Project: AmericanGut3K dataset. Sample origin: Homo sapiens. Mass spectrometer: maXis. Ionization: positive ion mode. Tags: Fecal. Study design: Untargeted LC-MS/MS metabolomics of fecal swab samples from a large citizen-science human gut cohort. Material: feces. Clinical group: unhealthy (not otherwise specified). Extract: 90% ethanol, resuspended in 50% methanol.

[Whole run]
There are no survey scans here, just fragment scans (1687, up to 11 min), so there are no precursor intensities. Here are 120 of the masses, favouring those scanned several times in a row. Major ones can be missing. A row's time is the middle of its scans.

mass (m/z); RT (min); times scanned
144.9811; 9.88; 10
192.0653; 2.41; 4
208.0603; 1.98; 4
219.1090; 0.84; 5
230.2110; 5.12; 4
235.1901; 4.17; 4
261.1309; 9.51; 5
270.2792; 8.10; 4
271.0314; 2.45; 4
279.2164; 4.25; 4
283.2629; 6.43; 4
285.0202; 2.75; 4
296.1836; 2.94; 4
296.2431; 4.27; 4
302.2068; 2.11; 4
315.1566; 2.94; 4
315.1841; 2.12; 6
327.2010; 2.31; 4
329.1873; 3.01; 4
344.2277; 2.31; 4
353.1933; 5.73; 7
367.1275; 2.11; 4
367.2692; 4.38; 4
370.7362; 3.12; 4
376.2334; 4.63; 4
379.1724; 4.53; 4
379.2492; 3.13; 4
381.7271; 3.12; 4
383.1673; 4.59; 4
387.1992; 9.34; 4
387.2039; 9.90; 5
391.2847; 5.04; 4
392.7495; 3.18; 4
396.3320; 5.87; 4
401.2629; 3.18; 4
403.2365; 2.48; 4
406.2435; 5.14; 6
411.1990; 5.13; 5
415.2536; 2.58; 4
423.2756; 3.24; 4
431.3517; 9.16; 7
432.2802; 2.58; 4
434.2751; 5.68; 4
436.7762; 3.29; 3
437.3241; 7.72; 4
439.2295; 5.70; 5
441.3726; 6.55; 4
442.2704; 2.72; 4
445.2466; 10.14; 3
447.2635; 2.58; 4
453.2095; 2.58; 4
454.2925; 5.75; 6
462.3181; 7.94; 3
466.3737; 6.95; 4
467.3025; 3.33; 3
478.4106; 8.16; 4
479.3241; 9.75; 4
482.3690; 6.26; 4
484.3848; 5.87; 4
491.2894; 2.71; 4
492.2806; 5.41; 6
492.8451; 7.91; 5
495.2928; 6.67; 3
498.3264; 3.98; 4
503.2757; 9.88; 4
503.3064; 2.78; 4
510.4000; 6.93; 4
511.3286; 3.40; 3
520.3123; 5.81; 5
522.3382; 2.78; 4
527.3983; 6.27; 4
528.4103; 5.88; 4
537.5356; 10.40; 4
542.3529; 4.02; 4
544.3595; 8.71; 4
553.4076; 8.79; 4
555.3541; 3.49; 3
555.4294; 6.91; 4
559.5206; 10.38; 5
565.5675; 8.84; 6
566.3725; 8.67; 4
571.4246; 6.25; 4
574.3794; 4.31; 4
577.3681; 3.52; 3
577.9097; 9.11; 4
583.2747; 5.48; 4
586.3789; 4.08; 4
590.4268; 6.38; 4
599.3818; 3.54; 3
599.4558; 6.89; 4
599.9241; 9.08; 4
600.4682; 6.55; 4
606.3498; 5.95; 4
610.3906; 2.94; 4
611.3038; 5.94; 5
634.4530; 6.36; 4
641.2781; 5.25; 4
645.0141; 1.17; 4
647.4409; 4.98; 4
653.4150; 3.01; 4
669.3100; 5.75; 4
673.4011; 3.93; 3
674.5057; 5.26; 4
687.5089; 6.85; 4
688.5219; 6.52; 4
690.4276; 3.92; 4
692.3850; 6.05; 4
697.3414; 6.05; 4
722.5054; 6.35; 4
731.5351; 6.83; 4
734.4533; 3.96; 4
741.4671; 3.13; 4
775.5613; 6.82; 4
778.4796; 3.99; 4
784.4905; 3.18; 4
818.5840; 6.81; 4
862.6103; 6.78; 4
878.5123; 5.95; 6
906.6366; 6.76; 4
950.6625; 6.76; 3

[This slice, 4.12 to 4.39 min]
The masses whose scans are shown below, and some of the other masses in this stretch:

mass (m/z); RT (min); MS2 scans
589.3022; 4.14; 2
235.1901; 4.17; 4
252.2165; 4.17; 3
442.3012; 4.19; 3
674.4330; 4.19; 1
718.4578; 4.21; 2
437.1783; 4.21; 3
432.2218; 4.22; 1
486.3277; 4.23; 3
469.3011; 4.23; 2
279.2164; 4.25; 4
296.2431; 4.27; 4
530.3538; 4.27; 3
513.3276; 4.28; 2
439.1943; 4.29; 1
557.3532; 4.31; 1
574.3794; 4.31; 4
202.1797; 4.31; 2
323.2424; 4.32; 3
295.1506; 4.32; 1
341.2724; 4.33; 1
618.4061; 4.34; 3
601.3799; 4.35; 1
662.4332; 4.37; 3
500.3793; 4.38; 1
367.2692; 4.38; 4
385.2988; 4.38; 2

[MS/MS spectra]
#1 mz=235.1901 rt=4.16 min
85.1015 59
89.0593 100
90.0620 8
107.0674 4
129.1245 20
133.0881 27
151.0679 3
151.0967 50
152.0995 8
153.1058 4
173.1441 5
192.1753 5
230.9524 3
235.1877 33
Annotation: The ion is C12H27O4+. Another ion of the same compound would help confirm this.
Peak assignments:
- 85.1015 C6H13+
- 89.0593 C4H9O2+
- 151.0967 C6H15O4+ (C6H12 lost)
- 235.1877 precursor

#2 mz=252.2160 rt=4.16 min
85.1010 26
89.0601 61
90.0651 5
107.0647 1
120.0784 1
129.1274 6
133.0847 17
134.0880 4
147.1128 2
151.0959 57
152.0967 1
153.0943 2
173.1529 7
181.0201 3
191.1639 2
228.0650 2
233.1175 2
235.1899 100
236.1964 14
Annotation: Ion C12H30NO4+, likely [M+NH4]+ of C12H26O4; structure open.
Peak assignments:
- 85.1010 C6H13+
- 89.0601 C4H9O2+
- 129.1274 C8H17O+
- 151.0959 C6H15O4+
- 173.1529 C10H21O2+
- 235.1899 C12H27O4+ (NH3 lost)

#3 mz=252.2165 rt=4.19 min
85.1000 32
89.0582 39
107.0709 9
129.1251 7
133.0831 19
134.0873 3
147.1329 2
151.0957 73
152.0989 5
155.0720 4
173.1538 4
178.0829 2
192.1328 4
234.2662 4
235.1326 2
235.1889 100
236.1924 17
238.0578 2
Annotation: The ion is C12H30NO4+. Another ion of the same compound would help confirm this.
Peak assignments:
- 85.1000 C6H13+
- 107.0709 C4H11O3+
- 151.0957 C6H15O4+
- 235.1889 C12H27O4+ (NH3 lost)

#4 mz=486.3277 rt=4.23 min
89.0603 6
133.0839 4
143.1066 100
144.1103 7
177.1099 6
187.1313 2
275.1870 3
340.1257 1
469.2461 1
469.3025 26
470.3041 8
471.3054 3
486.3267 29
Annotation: Ion C22H48NO10+, likely [M+NH4]+ of C22H44O10; structure open.
Peak assignments:
- 89.0603 C4H9O2+
- 143.1066 C8H15O2+
- 469.3025 C22H45O10+ (NH3 lost)
- 486.3267 precursor
Structure candidates for C22H44O10 [M+NH4]+, most likely first:
- CCCCCC(=O)OCCOCCOCCOCCOCCOCCOCCOCCO 0.45
- not listed 0.55

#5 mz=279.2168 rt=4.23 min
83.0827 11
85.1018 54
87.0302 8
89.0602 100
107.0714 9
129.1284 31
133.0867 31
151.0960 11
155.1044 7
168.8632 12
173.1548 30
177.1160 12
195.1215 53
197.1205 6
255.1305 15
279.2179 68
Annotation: The ion is C14H31O5+. Another ion of the same compound would help confirm this.
Peak assignments:
- 85.1018 C6H13+
- 89.0602 C4H9O2+
- 151.0960 C6H15O4+
- 195.1215 C8H19O5+ (C6H12 lost)
- 279.2179 precursor

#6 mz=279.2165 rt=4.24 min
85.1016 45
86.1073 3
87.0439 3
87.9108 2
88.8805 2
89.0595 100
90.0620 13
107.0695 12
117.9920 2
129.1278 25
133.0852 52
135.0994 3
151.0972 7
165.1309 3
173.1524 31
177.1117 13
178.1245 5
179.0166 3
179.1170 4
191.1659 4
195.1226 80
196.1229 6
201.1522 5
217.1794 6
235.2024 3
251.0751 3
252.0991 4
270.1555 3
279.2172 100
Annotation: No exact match. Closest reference: Tetraethyleneglycol monobutyl ether, CCCCOCCOCCOCCOCCO ([M+H]+ 251.1853), shifted by +28.0313 (+C2H4). Formula C14H30O5, [M+H]+. The formula is firmer than the structure.
Peak assignments:
- 85.1016 C6H13+
- 87.0439 C4H7O2+
- 89.0595 C4H9O2+
- 107.0695 C4H11O3+
- 129.1278 C8H17O+
- 151.0972 C6H15O4+
- 173.1524 C10H21O2+
- 195.1226 C8H19O5+ (C6H12 lost)
- 279.2172 precursor

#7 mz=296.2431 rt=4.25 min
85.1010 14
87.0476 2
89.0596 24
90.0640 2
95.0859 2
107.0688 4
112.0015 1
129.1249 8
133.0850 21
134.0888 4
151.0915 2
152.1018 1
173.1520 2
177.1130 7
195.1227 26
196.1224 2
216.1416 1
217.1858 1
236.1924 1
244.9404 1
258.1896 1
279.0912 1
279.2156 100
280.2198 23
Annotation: Appears at about the same time as scan 6, and the two masses fit one molecule, C14H30O5, as [M+H]+ there and [M+NH4]+ here. So this ion is probably C14H34NO5+.
Peak assignments:
- 85.1010 C6H13+
- 89.0596 C4H9O2+
- 195.1227 C8H19O5+
- 279.2156 C14H31O5+ (NH3 lost)
Structure candidates for C14H30O5 [M+NH4]+, most likely first:
- 2-[2-[2-(2-hexoxyethoxy)ethoxy]ethoxy]ethanol, CCCCCCOCCOCCOCCOCCO (in silico) 0.12
- 2-[2-[2-[2-(4-methylpentoxy)ethoxy]ethoxy]ethoxy]ethanol, CC(C)CCCOCCOCCOCCOCCO 0.05
- 2-[2-[2-[2-(3-methylpentoxy)ethoxy]ethoxy]ethoxy]ethanol, CCC(C)CCOCCOCCOCCOCCO 0.04
- not listed 0.79

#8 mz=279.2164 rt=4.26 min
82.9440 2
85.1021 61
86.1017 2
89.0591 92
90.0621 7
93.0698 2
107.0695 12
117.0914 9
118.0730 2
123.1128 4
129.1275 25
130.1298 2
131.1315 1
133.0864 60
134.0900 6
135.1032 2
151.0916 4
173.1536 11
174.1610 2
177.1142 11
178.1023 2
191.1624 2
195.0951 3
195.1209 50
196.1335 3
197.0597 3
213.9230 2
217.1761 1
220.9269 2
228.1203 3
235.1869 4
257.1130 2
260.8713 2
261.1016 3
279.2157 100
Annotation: The ion is C14H31O5+. Another ion of the same compound would help confirm this.
Peak assignments:
- 89.0591 C4H9O2+
- 107.0695 C4H11O3+
- 117.0914 C6H13O2+
- 129.1275 C8H17O+
- 173.1536 C10H21O2+
- 279.2157 precursor

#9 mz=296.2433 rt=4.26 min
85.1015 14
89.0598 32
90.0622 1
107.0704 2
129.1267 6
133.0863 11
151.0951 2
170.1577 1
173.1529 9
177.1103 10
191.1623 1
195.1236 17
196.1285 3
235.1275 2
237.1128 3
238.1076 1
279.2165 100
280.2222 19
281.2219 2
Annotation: Elutes with scan 6, and together they fit one molecule, C14H30O5, as [M+H]+ there and [M+NH4]+ here. The ion is then C14H34NO5+.
Peak assignments:
- 85.1015 C6H13+
- 89.0598 C4H9O2+
- 129.1267 C8H17O+
- 279.2165 C14H31O5+ (NH3 lost)

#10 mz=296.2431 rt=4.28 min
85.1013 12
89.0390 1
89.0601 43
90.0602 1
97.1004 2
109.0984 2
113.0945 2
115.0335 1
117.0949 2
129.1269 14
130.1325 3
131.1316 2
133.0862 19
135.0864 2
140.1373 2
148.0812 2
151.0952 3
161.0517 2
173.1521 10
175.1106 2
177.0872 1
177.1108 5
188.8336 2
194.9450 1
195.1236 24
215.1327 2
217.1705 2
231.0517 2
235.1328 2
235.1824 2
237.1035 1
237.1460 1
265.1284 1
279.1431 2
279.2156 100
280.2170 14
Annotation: Appears at about the same time as scan 6, and the two masses fit one molecule, C14H30O5, as [M+H]+ there and [M+NH4]+ here. So this ion is probably C14H34NO5+.
Peak assignments:
- 85.1013 C6H13+
- 89.0601 C4H9O2+
- 129.1269 C8H17O+
- 279.2156 C14H31O5+ (NH3 lost)
Structure candidates for C14H30O5 [M+NH4]+, most likely first:
- 2-[2-[2-(2-hexoxyethoxy)ethoxy]ethoxy]ethanol, CCCCCCOCCOCCOCCOCCO (in silico) 0.12
- 2-[2-[2-[2-(4-methylpentoxy)ethoxy]ethoxy]ethoxy]ethanol, CC(C)CCCOCCOCCOCCOCCO 0.05
- 2-[2-[2-[2-(3-methylpentoxy)ethoxy]ethoxy]ethoxy]ethanol, CCC(C)CCOCCOCCOCCOCCO 0.04
- not listed 0.79

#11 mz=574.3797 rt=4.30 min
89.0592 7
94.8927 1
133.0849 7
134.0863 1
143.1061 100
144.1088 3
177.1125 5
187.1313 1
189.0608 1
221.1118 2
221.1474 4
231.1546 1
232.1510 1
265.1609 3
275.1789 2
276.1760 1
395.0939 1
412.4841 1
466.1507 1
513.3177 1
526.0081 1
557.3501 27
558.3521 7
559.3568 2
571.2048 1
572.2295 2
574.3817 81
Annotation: Tentatively CCCCCC(=O)OCCOCCOCCOCCOCCOCCOCCOCCOCCOCCO (C26H52O12, [M+NH4]+).
Peak assignments:
- 89.0592 C4H9O2+
- 143.1061 C8H15O2+
- 557.3501 C26H53O12+ (NH3 lost)
- 574.3817 precursor
Structure candidates for C26H52O12 [M+NH4]+, most likely first:
- CCCCCC(=O)OCCOCCOCCOCCOCCOCCOCCOCCOCCOCCO 0.70
- CCC(C)(C)C(=O)OCCOCCOCCOCCOCCOCCOCCOCCOCCOCCO 0.04
- not listed 0.26

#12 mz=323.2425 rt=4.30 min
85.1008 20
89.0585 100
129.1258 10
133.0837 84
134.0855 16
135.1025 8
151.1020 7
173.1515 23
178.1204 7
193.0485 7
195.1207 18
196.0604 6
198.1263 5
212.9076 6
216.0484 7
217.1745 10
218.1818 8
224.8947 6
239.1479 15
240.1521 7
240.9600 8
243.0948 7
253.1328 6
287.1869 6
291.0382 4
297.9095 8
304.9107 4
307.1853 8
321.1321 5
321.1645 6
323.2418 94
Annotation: Ion C16H35O6+, likely [M+H]+ of C16H34O6; structure open.

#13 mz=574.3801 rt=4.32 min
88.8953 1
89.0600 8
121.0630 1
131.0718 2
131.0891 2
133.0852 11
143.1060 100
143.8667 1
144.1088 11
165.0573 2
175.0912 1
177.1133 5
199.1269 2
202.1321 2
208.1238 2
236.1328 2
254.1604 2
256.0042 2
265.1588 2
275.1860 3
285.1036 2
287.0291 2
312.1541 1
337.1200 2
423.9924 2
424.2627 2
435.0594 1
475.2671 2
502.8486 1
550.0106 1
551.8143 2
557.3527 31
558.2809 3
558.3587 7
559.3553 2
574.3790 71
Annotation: Tentatively CCCCCC(=O)OCCOCCOCCOCCOCCOCCOCCOCCOCCOCCO (C26H52O12, [M+NH4]+).
Peak assignments:
- 89.0600 C4H9O2+
- 143.1060 C8H15O2+
- 557.3527 C26H53O12+ (NH3 lost)
- 574.3790 precursor
Structure candidates for C26H52O12 [M+NH4]+, most likely first:
- CCCCCC(=O)OCCOCCOCCOCCOCCOCCOCCOCCOCCOCCO 0.69
- CCC(C)(C)C(=O)OCCOCCOCCOCCOCCOCCOCCOCCOCCOCCO 0.04
- not listed 0.27

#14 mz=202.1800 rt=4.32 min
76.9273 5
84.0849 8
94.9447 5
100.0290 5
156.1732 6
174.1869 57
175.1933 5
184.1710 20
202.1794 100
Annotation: The ion is C11H24NO2+. A better scan would help confirm this.

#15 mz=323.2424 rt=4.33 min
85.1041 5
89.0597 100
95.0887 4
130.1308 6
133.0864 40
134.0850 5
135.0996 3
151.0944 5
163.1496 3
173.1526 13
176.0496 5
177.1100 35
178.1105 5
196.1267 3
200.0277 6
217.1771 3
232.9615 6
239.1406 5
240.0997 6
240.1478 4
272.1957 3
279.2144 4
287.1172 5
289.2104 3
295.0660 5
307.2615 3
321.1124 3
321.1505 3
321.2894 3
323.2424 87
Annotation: Ion C16H35O6+, likely [M+H]+ of C16H34O6; structure open. Likely class: Organooxygen compounds.
Peak assignments:
- 89.0597 C4H9O2+
- 173.1526 C10H21O2+
- 323.2424 precursor
Structure candidates for C16H34O6 [M+H]+, most likely first:
- 2-[2-[2-[2-(2-hexoxyethoxy)ethoxy]ethoxy]ethoxy]ethanol, CCCCCCOCCOCCOCCOCCOCCO 0.19
- not listed 0.81

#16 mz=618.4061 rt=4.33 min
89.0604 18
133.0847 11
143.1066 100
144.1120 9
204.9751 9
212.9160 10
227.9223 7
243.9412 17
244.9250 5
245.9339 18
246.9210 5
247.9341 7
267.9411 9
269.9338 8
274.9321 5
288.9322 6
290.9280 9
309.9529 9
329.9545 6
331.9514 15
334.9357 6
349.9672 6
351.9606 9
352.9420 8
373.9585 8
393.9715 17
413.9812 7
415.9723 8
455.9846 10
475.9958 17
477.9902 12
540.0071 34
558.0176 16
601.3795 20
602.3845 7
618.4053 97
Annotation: Ion C28H60NO13+, likely [M+NH4]+ of C28H56O13; structure open.
Peak assignments:
- 89.0604 C4H9O2+
- 143.1066 C8H15O2+
- 601.3795 C28H57O13+ (NH3 lost)
- 618.4053 precursor
Structure candidates for C28H56O13 [M+NH4]+, most likely first:
- CCCCCC(=O)OCCOCCOCCOCCOCCOCCOCCOCCOCCOCCOCCO 0.50
- CCC(C)(C)C(=O)OCCOCCOCCOCCOCCOCCOCCOCCOCCOCCOCCO 0.10
- not listed 0.40

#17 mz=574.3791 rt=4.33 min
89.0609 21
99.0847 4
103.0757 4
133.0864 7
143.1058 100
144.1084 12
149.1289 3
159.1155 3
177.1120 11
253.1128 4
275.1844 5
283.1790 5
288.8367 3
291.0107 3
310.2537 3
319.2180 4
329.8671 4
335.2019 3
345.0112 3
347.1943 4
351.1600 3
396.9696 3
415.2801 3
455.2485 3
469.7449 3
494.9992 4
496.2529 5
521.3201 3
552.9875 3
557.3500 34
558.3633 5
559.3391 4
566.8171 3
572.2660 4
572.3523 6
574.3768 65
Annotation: Tentatively CCCCCC(=O)OCCOCCOCCOCCOCCOCCOCCOCCOCCOCCO (C26H52O12, [M+NH4]+).
Peak assignments:
- 143.1058 C8H15O2+
- 275.1844 C14H27O5+
- 557.3500 C26H53O12+ (NH3 lost)
- 574.3768 precursor
Structure candidates for C26H52O12 [M+NH4]+, most likely first:
- CCCCCC(=O)OCCOCCOCCOCCOCCOCCOCCOCCOCCOCCO 0.66
- CCC(C)(C)C(=O)OCCOCCOCCOCCOCCOCCOCCOCCOCCOCCO 0.04
- not listed 0.30

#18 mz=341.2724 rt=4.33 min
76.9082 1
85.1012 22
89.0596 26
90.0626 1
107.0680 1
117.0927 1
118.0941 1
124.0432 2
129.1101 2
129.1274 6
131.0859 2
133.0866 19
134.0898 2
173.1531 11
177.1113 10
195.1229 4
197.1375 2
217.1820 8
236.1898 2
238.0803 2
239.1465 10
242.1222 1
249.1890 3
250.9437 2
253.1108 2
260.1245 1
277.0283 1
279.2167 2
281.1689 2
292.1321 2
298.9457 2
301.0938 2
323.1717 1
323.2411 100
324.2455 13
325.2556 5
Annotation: Small ions: 129.1274 C8H17O+, 89.0596 C4H9O2+, 85.1012 C6H13+. Possible markers: 89.0596 (polyethylene glycol unit).

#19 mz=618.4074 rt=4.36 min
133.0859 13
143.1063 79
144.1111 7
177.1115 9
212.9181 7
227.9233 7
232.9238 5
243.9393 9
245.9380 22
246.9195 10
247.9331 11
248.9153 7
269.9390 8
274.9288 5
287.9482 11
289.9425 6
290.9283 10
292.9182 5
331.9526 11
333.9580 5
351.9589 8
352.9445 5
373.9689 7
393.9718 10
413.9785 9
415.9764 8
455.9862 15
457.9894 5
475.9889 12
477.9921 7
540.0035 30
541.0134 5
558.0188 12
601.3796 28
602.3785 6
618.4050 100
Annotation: Ion C28H60NO13+, likely [M+NH4]+ of C28H56O13; structure open.

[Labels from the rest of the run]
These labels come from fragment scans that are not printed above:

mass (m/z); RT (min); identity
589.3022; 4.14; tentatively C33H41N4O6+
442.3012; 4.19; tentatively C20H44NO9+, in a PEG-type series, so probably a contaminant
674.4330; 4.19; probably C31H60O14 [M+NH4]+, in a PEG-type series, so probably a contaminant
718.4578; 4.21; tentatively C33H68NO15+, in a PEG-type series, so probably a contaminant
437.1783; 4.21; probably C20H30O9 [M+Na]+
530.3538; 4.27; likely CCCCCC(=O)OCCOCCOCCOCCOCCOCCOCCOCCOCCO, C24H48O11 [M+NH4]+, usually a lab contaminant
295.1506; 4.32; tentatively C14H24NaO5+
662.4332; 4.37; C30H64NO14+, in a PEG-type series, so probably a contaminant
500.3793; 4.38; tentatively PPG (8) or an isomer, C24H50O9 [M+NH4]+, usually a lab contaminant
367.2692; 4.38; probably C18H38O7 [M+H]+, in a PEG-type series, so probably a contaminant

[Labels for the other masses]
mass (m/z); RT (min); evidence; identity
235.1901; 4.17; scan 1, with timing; probably [M+H]+ of the molecule that gives 252.2165 (C12H26O4)
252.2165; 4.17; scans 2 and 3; probably C12H26O4 [M+NH4]+
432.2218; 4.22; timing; probably [M+NH4]+ of the molecule that gives 437.1783 (C20H30O9)
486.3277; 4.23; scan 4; probably C22H44O10 [M+NH4]+, in a PEG-type series, so probably a contaminant
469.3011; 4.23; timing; probably [M+H]+ of the molecule that gives 486.3277 (C22H44O10), in a PEG-type series, so probably a contaminant
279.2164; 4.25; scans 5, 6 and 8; probably C14H30O5 [M+H]+, in a PEG-type series, so probably a contaminant
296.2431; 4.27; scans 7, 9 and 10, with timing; probably [M+NH4]+ of the molecule that gives 279.2164 (C14H30O5), in a PEG-type series, so probably a contaminant
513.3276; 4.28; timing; probably [M+H]+ of the molecule that gives 530.3538 (likely CCCCCC(=O)OCCOCCOCCOCCOCCOCCOCCOCCOCCO), usually a lab contaminant
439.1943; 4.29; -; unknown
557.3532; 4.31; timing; probably [M+H]+ of the molecule that gives 574.3794 (tentatively CCCCCC(=O)OCCOCCOCCOCCOCCOCCOCCOCCOCCOCCO), usually a lab contaminant
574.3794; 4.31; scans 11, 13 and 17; tentatively CCCCCC(=O)OCCOCCOCCOCCOCCOCCOCCOCCOCCOCCO, C26H52O12 [M+NH4]+, usually a lab contaminant
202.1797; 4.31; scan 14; probably C11H24NO2+
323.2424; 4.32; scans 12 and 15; probably C16H34O6 [M+H]+, in a PEG-type series, so probably a contaminant
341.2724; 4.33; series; likely a PEG-type polymer or detergent, one of a series with steps of C2H4O
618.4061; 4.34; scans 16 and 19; probably C28H56O13 [M+NH4]+, in a PEG-type series, so probably a contaminant
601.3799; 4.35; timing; probably [M+H]+ of the molecule that gives 618.4061 (C28H56O13), in a PEG-type series, so probably a contaminant
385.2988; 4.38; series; likely a PEG-type polymer or detergent, one of a series with steps of C2H4O

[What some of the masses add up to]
- At 4.17 min, 2 masses probably come from one molecule, C12H26O4: 252.2165 [M+NH4]+ and 235.1901 [M+H]+.
- At 4.21 min, 2 masses probably come from one molecule, C20H30O9: 437.1783 [M+Na]+ and 432.2218 [M+NH4]+.
- At 4.23 min, 2 masses probably come from one molecule, C22H44O10, in a PEG-type series, so probably a contaminant: 486.3277 [M+NH4]+ and 469.3011 [M+H]+.
- At 4.25 min, 2 masses probably come from one molecule, C14H30O5, in a PEG-type series, so probably a contaminant: 279.2164 [M+H]+ and 296.2431 [M+NH4]+.
- At 4.27 min, 2 masses probably come from one molecule, likely CCCCCC(=O)OCCOCCOCCOCCOCCOCCOCCOCCOCCO (C24H48O11), usually a lab contaminant: 530.3538 [M+NH4]+ and 513.3276 [M+H]+.
- At 4.31 min, 2 masses probably come from one molecule, tentatively CCCCCC(=O)OCCOCCOCCOCCOCCOCCOCCOCCOCCOCCO (C26H52O12), usually a lab contaminant: 574.3794 [M+NH4]+ and 557.3532 [M+H]+.
- At 4.34 min, 2 masses probably come from one molecule, C28H56O13, in a PEG-type series, so probably a contaminant: 618.4061 [M+NH4]+ and 601.3799 [M+H]+.